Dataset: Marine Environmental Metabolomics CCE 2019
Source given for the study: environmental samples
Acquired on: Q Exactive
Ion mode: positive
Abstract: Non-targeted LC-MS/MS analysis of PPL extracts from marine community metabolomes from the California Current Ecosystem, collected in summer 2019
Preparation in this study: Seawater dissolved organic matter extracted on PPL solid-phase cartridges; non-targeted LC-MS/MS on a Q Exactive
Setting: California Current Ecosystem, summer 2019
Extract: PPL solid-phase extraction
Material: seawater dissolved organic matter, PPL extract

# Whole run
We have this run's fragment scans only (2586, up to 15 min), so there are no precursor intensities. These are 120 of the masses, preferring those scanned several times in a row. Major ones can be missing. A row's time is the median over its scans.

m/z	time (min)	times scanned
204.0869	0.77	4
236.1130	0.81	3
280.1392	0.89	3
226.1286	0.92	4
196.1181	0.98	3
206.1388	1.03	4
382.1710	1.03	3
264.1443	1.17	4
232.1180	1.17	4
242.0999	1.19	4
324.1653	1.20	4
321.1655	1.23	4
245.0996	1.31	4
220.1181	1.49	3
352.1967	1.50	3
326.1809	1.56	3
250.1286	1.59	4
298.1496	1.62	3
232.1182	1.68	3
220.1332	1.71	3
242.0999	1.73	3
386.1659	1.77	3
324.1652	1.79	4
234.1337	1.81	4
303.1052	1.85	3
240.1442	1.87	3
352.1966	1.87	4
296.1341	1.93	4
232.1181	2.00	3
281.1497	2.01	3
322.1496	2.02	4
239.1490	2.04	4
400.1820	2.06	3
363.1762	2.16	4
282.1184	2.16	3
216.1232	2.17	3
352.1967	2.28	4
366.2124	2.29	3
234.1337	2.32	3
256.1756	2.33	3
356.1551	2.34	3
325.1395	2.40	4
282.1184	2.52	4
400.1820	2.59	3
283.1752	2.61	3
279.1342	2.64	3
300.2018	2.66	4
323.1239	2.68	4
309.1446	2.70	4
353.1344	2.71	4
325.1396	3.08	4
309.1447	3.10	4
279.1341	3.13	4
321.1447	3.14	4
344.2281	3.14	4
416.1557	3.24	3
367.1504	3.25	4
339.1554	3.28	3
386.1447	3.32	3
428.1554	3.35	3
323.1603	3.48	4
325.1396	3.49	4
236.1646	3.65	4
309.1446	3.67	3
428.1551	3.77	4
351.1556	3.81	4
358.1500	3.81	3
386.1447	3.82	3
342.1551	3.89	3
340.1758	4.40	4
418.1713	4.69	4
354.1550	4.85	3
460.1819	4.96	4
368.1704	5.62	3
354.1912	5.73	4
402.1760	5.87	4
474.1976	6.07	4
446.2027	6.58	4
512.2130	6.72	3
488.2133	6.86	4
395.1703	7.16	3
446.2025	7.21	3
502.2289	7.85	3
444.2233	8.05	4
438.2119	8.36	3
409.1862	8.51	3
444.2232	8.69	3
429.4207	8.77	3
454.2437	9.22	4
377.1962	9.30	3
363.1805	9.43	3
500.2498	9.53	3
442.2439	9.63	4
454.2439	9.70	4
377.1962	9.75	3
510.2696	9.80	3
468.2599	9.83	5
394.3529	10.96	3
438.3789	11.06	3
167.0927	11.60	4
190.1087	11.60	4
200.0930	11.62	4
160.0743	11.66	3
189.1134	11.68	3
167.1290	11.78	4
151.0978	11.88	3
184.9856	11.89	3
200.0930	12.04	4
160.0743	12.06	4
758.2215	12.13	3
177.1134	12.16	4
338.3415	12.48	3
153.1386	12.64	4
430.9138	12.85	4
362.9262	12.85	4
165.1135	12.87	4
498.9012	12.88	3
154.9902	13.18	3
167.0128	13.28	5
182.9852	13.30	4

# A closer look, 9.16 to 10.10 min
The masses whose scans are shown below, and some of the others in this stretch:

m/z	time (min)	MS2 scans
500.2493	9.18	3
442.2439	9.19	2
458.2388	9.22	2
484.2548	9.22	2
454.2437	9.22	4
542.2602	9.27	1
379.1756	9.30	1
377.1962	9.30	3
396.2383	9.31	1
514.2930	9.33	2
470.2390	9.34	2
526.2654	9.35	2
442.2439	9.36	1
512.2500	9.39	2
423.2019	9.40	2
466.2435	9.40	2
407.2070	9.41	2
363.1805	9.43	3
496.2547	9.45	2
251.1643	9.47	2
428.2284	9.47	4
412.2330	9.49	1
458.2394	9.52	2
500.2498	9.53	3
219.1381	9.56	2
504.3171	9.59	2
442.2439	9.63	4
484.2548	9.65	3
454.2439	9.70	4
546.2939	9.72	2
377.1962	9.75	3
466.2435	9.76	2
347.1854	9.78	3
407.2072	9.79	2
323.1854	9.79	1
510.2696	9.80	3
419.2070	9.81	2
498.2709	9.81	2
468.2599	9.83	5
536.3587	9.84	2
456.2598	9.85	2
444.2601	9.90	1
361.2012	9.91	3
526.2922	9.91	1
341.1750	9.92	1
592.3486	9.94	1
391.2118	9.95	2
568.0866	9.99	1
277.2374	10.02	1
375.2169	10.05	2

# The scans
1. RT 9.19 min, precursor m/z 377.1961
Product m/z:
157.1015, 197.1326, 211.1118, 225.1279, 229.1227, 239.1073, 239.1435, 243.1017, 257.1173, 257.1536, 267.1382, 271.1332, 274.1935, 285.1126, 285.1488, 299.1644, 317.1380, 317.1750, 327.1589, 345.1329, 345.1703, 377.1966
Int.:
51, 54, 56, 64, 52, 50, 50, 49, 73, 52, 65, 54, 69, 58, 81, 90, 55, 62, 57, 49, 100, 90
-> Composition C21H29O6+; not identified further. May be an in-source fragment. (p = 1.00).
Fragment ions:
  157.1015 C12H13+
  197.1326 C15H17+
  211.1118 C15H15O+
  225.1279 C16H17O+
  229.1227 C15H17O2+
  239.1435 C17H19O+
  243.1017 C15H15O3+
  257.1173 C16H17O3+
  257.1536 C17H21O2+
  267.1382 C18H19O2+
  271.1332 C17H19O3+
  274.1935 C18H26O2+•
  285.1488 C18H21O3+
  299.1644 C19H23O3+
  317.1750 C19H25O4+
  345.1703 C20H25O5+
  377.1966 C21H29O6+ precursor

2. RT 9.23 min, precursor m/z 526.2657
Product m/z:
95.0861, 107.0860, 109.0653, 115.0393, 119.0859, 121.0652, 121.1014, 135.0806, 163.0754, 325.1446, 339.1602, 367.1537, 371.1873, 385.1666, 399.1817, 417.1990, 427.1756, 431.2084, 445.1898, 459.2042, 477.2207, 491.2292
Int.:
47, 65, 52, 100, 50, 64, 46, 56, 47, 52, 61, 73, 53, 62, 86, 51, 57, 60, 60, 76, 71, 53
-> C26H40NO10+; most likely C26H36O10 as [M+NH4]+. No structure assigned. (p = 0.95).
Fragment ions:
  95.0861 C7H11+
  107.0860 C8H11+
  109.0653 C7H9O+
  115.0393 C5H7O3+
  119.0859 C9H11+
  121.0652 C8H9O+
  121.1014 C9H13+
  135.0806 C9H11O+
  163.0754 C10H11O2+
  399.1817 C23H27O6+
  427.1756 C24H27O7+
  431.2084 C24H31O7+
  459.2042 C25H31O8+
  491.2292 C26H35O9+

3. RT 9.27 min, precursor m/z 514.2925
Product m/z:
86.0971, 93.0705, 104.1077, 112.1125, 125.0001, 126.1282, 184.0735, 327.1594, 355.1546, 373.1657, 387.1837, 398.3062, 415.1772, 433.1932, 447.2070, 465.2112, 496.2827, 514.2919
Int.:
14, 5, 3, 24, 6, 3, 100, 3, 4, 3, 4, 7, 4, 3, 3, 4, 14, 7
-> LPC 18:5, C26H44NO7P, [M+H]+; lysophosphatidylcholine by its class-specific fragments.
Fragment ions:
  86.0971 C5H12N+
  93.0705 C7H9+
  112.1125 C7H14N+
  125.0001 C2H6O4P+
  184.0735 C5H15NO4P+
  496.2827 C26H43NO6P+
  514.2919 C26H45NO7P+ precursor

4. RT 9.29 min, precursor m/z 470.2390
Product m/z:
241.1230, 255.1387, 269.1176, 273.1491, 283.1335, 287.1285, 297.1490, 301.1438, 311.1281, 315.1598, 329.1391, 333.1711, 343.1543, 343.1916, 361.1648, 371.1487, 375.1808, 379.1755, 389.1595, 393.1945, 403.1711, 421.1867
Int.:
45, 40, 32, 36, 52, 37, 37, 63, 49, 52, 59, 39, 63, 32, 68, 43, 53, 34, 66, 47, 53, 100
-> C23H36NO9+; most likely C23H32O9 as [M+NH4]+. No structure assigned. (p = 0.97).
Fragment ions:
  241.1230 C16H17O2+
  255.1387 C17H19O2+
  273.1491 C17H21O3+
  333.1711 C19H25O5+
  343.1543 C20H23O5+
  343.1916 C21H27O4+
  361.1648 C20H25O6+
  375.1808 C21H27O6+
  379.1755 C20H27O7+
  389.1595 C21H25O7+
  421.1867 C22H29O8+

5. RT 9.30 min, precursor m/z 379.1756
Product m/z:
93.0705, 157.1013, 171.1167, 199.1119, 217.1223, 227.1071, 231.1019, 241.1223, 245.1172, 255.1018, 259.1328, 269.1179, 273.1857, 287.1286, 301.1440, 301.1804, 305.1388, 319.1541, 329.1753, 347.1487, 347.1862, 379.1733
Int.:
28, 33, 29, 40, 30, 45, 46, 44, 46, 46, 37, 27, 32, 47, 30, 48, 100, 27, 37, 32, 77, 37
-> C20H27O7+; most likely C20H26O7 as [M+H]+. No structure assigned. (p = 0.91).
Fragment ions:
  93.0705 C7H9+
  157.1013 C12H13+
  171.1167 C13H15+
  199.1119 C14H15O+
  217.1223 C14H17O2+
  227.1071 C15H15O2+
  231.1019 C14H15O3+
  241.1223 C16H17O2+
  245.1172 C15H17O3+
  259.1328 C16H19O3+
  269.1179 C17H17O3+
  273.1857 C18H25O2+
  287.1286 C17H19O4+
  301.1440 C18H21O4+
  301.1804 C19H25O3+
  305.1388 C17H21O5+
  319.1541 C18H23O5+
  379.1733 C20H27O7+ precursor
Ranked candidates for C20H26O7 [M+H]+:
  COC(=O)CC1OC(=O)C=C2C3(C)CCCC(C)(C(C)=O)C3C(O)C3OC213, p=0.18
  not listed, p=0.82

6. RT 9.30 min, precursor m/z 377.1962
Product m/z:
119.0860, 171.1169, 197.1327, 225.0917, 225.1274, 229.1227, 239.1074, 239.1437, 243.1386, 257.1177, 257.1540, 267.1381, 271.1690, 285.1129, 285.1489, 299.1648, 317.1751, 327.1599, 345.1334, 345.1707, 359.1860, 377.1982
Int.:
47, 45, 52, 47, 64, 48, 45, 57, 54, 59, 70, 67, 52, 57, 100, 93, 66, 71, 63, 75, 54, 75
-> Composition C21H29O6+; not identified further. (p = 1.00).
Fragment ions:
  119.0860 C9H11+
  171.1169 C13H15+
  197.1327 C15H17+
  225.1274 C16H17O+
  229.1227 C15H17O2+
  239.1437 C17H19O+
  243.1386 C16H19O2+
  257.1177 C16H17O3+
  257.1540 C17H21O2+
  267.1381 C18H19O2+
  285.1489 C18H21O3+
  299.1648 C19H23O3+
  317.1751 C19H25O4+
  327.1599 C20H23O4+
  345.1707 C20H25O5+
  359.1860 C21H27O5+
  377.1982 C21H29O6+ precursor

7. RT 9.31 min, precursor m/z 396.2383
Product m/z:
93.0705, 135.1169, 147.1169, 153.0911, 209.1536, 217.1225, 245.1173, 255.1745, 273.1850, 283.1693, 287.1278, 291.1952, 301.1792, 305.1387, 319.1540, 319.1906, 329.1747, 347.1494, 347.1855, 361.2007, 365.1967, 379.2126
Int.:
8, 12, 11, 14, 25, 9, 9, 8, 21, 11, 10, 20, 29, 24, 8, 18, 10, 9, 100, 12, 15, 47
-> C21H34NO6+; most likely C21H30O6 as [M+NH4]+. No structure assigned. (p = 1.00).
Fragment ions:
  93.0705 C7H9+
  135.1169 C10H15+
  147.1169 C11H15+
  153.0911 C9H13O2+
  209.1536 C13H21O2+
  217.1225 C14H17O2+
  255.1745 C18H23O+
  273.1850 C18H25O2+
  283.1693 C19H23O2+
  319.1540 C18H23O5+
  319.1906 C19H27O4+
  329.1747 C20H25O4+
  347.1855 C20H27O5+
  365.1967 C20H29O6+
  379.2126 C21H31O6+

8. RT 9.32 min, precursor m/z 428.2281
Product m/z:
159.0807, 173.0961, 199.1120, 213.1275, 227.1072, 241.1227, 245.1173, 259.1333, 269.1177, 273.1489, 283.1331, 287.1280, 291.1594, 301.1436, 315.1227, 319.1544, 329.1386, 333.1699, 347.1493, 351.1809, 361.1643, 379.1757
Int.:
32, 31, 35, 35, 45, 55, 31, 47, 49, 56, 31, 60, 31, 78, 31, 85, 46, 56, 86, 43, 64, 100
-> C21H34NO8+; most likely C21H30O8 as [M+NH4]+. No structure assigned. (p = 0.96).
Fragment ions:
  159.0807 C11H11O+
  173.0961 C12H13O+
  199.1120 C14H15O+
  213.1275 C15H17O+
  227.1072 C15H15O2+
  283.1331 C18H19O3+
  291.1594 C17H23O4+
  301.1436 C18H21O4+
  315.1227 C18H19O5+
  319.1544 C18H23O5+
  329.1386 C19H21O5+
  333.1699 C19H25O5+
  347.1493 C19H23O6+
  351.1809 C19H27O6+
  379.1757 C20H27O7+

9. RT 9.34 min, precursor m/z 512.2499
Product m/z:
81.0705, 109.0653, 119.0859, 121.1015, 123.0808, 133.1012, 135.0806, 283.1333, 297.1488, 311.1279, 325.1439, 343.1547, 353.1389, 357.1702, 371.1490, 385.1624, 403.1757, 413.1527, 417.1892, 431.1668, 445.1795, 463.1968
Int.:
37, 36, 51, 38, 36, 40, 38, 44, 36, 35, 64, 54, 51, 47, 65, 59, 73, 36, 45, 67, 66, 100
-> Composition C25H38NO10+; not identified further. (p = 0.97).
Fragment ions:
  81.0705 C6H9+
  109.0653 C7H9O+
  119.0859 C9H11+
  121.1015 C9H13+
  123.0808 C8H11O+
  133.1012 C10H13+
  135.0806 C9H11O+
  403.1757 C22H27O7+
  463.1968 C24H31O9+

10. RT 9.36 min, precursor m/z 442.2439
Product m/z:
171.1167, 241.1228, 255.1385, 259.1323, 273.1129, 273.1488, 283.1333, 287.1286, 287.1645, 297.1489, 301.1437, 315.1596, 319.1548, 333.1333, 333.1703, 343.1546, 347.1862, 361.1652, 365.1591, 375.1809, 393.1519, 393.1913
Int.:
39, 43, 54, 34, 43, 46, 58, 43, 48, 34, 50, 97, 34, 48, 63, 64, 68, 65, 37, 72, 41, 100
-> C22H36NO8+; most likely C22H32O8 as [M+NH4]+. No structure assigned. (p = 0.96).
Fragment ions:
  171.1167 C13H15+
  241.1228 C16H17O2+
  297.1489 C19H21O3+
  315.1596 C19H23O4+
  333.1703 C19H25O5+
  343.1546 C20H23O5+
  347.1862 C20H27O5+
  361.1652 C20H25O6+
  375.1809 C21H27O6+
  393.1913 C21H29O7+

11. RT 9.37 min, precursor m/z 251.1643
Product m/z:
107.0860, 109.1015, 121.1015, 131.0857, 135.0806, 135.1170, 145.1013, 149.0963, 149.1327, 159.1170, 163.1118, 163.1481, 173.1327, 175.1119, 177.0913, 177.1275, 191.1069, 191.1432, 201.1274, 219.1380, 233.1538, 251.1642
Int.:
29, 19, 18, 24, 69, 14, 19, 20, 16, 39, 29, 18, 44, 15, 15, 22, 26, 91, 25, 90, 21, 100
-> C15H23O3+; most likely C15H22O3 as [M+H]+. No structure assigned. (p = 0.97).
Fragment ions:
  107.0860 C8H11+
  109.1015 C8H13+
  121.1015 C9H13+
  131.0857 C10H11+
  135.0806 C9H11O+
  135.1170 C10H15+
  145.1013 C11H13+
  149.0963 C10H13O+
  149.1327 C11H17+
  159.1170 C12H15+
  163.1118 C11H15O+
  163.1481 C12H19+
  173.1327 C13H17+
  175.1119 C12H15O+
  177.0913 C11H13O2+
  177.1275 C12H17O+
  191.1069 C12H15O2+
  191.1432 C13H19O+
  201.1274 C14H17O+
  219.1380 C14H19O2+
  233.1538 C15H21O2+
  251.1642 C15H23O3+ precursor

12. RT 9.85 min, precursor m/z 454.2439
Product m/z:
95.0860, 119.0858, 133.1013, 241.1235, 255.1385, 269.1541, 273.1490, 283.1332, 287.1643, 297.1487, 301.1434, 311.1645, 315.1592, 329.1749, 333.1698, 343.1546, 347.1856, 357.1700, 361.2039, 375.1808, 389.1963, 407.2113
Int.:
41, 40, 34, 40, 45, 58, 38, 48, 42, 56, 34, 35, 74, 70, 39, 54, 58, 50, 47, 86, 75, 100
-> C23H36NO8+; most likely C23H32O8 as [M+NH4]+. No structure assigned. (p = 0.70).
Fragment ions:
  95.0860 C7H11+
  119.0858 C9H11+
  133.1013 C10H13+
  241.1235 C16H17O2+
  273.1490 C17H21O3+
  287.1643 C18H23O3+
  311.1645 C20H23O3+
  329.1749 C20H25O4+
  333.1698 C19H25O5+
  343.1546 C20H23O5+
  347.1856 C20H27O5+
  357.1700 C21H25O5+
  375.1808 C21H27O6+
  389.1963 C22H29O6+
Ranked candidates for C23H32O8 [M+NH4]+:
  COC(=O)C12CCCC3(C(OCCO)OC1)C1CC4(O)OC(=O)C=C4C(C)C1CCC23, p=0.19
  not listed, p=0.81

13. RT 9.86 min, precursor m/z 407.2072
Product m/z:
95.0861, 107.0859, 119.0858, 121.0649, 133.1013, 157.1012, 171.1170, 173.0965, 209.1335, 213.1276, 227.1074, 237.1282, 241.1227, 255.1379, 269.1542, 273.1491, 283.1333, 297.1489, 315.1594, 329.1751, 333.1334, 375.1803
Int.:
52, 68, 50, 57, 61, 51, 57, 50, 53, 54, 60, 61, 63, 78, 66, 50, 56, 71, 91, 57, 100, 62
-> C22H31O7+; most likely C22H30O7 as [M+H]+. No structure assigned. (p = 0.85).
Fragment ions:
  95.0861 C7H11+
  107.0859 C8H11+
  119.0858 C9H11+
  121.0649 C8H9O+
  133.1013 C10H13+
  157.1012 C12H13+
  171.1170 C13H15+
  173.0965 C12H13O+
  209.1335 C16H17+
  213.1276 C15H17O+
  227.1074 C15H15O2+
  241.1227 C16H17O2+
  255.1379 C17H19O2+
  269.1542 C18H21O2+
  273.1491 C17H21O3+
  297.1489 C19H21O3+
  315.1594 C19H23O4+
  329.1751 C20H25O4+
  333.1334 C18H21O6+
  375.1803 C21H27O6+

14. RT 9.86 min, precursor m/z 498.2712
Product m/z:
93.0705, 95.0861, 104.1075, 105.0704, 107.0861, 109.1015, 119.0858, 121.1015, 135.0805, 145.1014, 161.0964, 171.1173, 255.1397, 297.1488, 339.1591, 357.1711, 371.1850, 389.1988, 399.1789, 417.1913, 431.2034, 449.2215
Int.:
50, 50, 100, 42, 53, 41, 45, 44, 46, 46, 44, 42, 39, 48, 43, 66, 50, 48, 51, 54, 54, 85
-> Best ion formula, uncertain: C25H40NO9+. A better scan would help confirm this. (p = 0.85).
Fragment ions:
  93.0705 C7H9+
  95.0861 C7H11+
  105.0704 C8H9+
  107.0861 C8H11+
  109.1015 C8H13+
  119.0858 C9H11+
  121.1015 C9H13+
  135.0805 C9H11O+
  145.1014 C11H13+
  161.0964 C11H13O+
  171.1173 C13H15+
  255.1397 C17H19O2+
  417.1913 C23H29O7+

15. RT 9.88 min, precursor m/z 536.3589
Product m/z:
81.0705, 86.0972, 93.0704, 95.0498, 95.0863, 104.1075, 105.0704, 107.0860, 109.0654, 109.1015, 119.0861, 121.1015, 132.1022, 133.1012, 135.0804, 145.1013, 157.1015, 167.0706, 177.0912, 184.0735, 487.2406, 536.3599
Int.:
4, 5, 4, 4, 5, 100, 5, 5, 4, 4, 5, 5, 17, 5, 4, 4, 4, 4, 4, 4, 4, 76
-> [M+H]+ of C30H49NO7; probably LDGCC 20:5, CCC=CCC=CCC=CCC=CCC=CCCCC(=O)OCC(O)COC(OCC[N+](C)(C)C)C(=O)[O-] or a near isomer. (p = 0.75).
Fragment ions:
  81.0705 C6H9+
  86.0972 C5H12N+
  95.0863 C7H11+
  104.1075 C5H14NO+
  105.0704 C8H9+
  107.0860 C8H11+
  119.0861 C9H11+
  121.1015 C9H13+
  132.1022 C6H14NO2+
  133.1012 C10H13+
  145.1013 C11H13+
  536.3599 C30H50NO7+ precursor
Ranked candidates for C30H49NO7 [M+H]+:
  LDGCC 20:5, CCC=CCC=CCC=CCC=CCC=CCCCC(=O)OCC(O)COC(OCC[N+](C)(C)C)C(=O)[O-], p=0.23
  not listed, p=0.77

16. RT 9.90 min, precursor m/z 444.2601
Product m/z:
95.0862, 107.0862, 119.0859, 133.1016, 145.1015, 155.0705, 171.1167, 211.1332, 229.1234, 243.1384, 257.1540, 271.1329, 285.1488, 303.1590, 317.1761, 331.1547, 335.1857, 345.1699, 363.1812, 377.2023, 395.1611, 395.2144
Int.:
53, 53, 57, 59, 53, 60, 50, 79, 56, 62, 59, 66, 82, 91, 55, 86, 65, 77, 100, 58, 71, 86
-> Best ion formula, uncertain: C22H38NO8+. Another ion of the same compound would help confirm this. (p = 0.79).
Fragment ions:
  95.0862 C7H11+
  107.0862 C8H11+
  119.0859 C9H11+
  133.1016 C10H13+
  145.1015 C11H13+
  155.0705 C8H11O3+
  171.1167 C13H15+
  211.1332 C12H19O3+
  229.1234 C15H17O2+
  243.1384 C16H19O2+
  317.1761 C19H25O4+
  331.1547 C19H23O5+
  335.1857 C19H27O5+
  345.1699 C20H25O5+
  363.1812 C20H27O6+

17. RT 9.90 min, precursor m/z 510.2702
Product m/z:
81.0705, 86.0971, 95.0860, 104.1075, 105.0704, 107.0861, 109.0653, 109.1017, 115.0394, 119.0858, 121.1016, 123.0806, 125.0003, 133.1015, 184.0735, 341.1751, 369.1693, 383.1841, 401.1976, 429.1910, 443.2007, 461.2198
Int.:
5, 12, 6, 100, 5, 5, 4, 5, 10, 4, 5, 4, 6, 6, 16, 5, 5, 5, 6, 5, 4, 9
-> Best ion formula, uncertain: C26H40NO9+. (p = 0.64).
Fragment ions:
  81.0705 C6H9+
  95.0860 C7H11+
  105.0704 C8H9+
  107.0861 C8H11+
  109.0653 C7H9O+
  109.1017 C8H13+
  115.0394 C5H7O3+
  119.0858 C9H11+
  121.1016 C9H13+
  123.0806 C8H11O+
  133.1015 C10H13+
  401.1976 C23H29O6+
  429.1910 C24H29O7+
  461.2198 C25H33O8+

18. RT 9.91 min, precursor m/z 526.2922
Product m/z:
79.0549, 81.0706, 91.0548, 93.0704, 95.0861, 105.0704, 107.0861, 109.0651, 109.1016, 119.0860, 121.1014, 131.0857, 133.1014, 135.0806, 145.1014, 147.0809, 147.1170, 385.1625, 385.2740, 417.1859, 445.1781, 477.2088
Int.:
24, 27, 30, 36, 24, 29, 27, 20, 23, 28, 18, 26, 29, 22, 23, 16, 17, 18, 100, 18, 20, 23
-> Best ion formula, uncertain: C27H45NO7P+. (p = 0.81).
Fragment ions:
  79.0549 C6H7+
  81.0706 C6H9+
  91.0548 C7H7+
  93.0704 C7H9+
  95.0861 C7H11+
  105.0704 C8H9+
  107.0861 C8H11+
  109.0651 C7H9O+
  109.1016 C8H13+
  119.0860 C9H11+
  121.1014 C9H13+
  131.0857 C10H11+
  133.1014 C10H13+
  135.0806 C9H11O+
  145.1014 C11H13+
  147.0809 C10H11O+
  147.1170 C11H15+
  385.2740 C25H37O3+

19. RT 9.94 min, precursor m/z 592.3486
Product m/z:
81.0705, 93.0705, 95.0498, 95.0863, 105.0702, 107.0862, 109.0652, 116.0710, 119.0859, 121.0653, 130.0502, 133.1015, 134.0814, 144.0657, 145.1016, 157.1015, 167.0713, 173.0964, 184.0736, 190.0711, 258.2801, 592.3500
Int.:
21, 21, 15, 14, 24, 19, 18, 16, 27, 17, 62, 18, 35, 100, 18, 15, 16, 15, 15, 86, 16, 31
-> Best ion formula, uncertain: C32H50NO9+. (p = 0.75).
Fragment ions:
  81.0705 C6H9+
  93.0705 C7H9+
  95.0498 C6H7O+
  95.0863 C7H11+
  105.0702 C8H9+
  107.0862 C8H11+
  109.0652 C7H9O+
  116.0710 C5H10NO2+
  119.0859 C9H11+
  121.0653 C8H9O+
  130.0502 C5H8NO3+
  133.1015 C10H13+
  134.0814 C5H12NO3+
  144.0657 C6H10NO3+
  145.1016 C11H13+
  157.1015 C12H13+
  167.0713 C9H11O3+
  173.0964 C12H13O+
  190.0711 C7H12NO5+
  258.2801 C16H36NO+
  592.3500 C32H50NO9+ precursor

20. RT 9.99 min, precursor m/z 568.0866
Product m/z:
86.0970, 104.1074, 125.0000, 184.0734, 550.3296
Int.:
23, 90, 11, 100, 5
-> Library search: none. Tentative formulas, best first: C28H19NNaO11+, score 0.08. Fragments with one fitting formula: 104.1074 C5H14NO+, 86.0970 C5H12N+. Commonly read as 104.1074 (choline), though other structures fit.

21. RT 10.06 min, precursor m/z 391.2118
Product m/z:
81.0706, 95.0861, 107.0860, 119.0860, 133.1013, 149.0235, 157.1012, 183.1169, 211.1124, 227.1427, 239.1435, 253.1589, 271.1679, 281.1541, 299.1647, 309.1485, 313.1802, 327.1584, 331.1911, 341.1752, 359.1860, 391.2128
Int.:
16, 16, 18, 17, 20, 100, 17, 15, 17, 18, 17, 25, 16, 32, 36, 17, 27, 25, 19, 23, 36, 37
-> C22H31O6+; most likely C22H30O6 as [M+H]+. No structure assigned. (p = 0.84).
Fragment ions:
  81.0706 C6H9+
  95.0861 C7H11+
  107.0860 C8H11+
  119.0860 C9H11+
  133.1013 C10H13+
  149.0235 C8H5O3+
  157.1012 C12H13+
  183.1169 C14H15+
  211.1124 C15H15O+
  239.1435 C17H19O+
  253.1589 C18H21O+
  281.1541 C19H21O2+
  299.1647 C19H23O3+
  309.1485 C20H21O3+
  313.1802 C20H25O3+
  331.1911 C20H27O4+
  341.1752 C21H25O4+
  359.1860 C21H27O5+
  391.2128 C22H31O6+ precursor

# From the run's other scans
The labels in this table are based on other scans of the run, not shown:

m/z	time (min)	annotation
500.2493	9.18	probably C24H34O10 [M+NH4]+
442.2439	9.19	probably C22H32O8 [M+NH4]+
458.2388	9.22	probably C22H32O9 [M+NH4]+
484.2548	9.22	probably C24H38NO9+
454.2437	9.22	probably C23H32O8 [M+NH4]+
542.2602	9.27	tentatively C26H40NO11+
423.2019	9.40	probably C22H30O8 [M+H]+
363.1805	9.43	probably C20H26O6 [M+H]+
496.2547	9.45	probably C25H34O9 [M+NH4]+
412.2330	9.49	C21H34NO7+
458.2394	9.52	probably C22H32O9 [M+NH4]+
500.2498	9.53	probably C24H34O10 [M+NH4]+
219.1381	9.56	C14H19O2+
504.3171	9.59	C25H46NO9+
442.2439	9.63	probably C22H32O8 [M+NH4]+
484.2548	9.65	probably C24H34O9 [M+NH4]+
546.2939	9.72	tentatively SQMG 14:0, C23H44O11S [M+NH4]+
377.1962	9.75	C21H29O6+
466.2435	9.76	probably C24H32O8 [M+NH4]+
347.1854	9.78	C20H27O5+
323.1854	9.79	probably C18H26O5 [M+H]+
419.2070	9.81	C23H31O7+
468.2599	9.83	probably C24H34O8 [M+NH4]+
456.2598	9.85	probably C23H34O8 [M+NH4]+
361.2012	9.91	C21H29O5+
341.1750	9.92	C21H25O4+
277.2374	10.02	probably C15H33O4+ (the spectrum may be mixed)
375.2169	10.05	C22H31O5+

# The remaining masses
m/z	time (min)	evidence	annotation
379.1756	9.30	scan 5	probably C20H26O7 [M+H]+
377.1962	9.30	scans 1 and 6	C21H29O6+
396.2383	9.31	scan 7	probably C21H30O6 [M+NH4]+
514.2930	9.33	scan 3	LPC 18:5, C26H44NO7P [M+H]+
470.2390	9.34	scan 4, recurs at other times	probably C23H32O9 [M+NH4]+ (perhaps background, or a peak's tail)
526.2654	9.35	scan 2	probably C26H36O10 [M+NH4]+
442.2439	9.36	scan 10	probably C22H32O8 [M+NH4]+
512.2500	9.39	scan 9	C25H38NO10+
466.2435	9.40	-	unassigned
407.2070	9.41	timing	probably [M+H-H2O]+ of the molecule that gives 442.2439 (C22H32O8)
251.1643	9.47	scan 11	probably C15H22O3 [M+H]+
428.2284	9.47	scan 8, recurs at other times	probably C21H30O8 [M+NH4]+ (perhaps background, or a peak's tail)
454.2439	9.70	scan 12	probably C23H32O8 [M+NH4]+
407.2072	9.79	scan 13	probably C22H30O7 [M+H]+
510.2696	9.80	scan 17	tentatively C26H40NO9+
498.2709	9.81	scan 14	tentatively C25H40NO9+
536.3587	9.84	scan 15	likely LDGCC 20:5 or an isomer, C30H49NO7 [M+H]+
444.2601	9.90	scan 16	tentatively C22H38NO8+
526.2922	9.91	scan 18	tentatively C27H45NO7P+
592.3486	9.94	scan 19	tentatively C32H50NO9+
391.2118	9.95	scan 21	probably C22H30O6 [M+H]+
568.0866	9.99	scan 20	unassigned

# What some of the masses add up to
- At 9.36 min, 2 masses probably come from one molecule, C22H32O8: 442.2439 [M+NH4]+ and 407.2070 [M+H-H2O]+.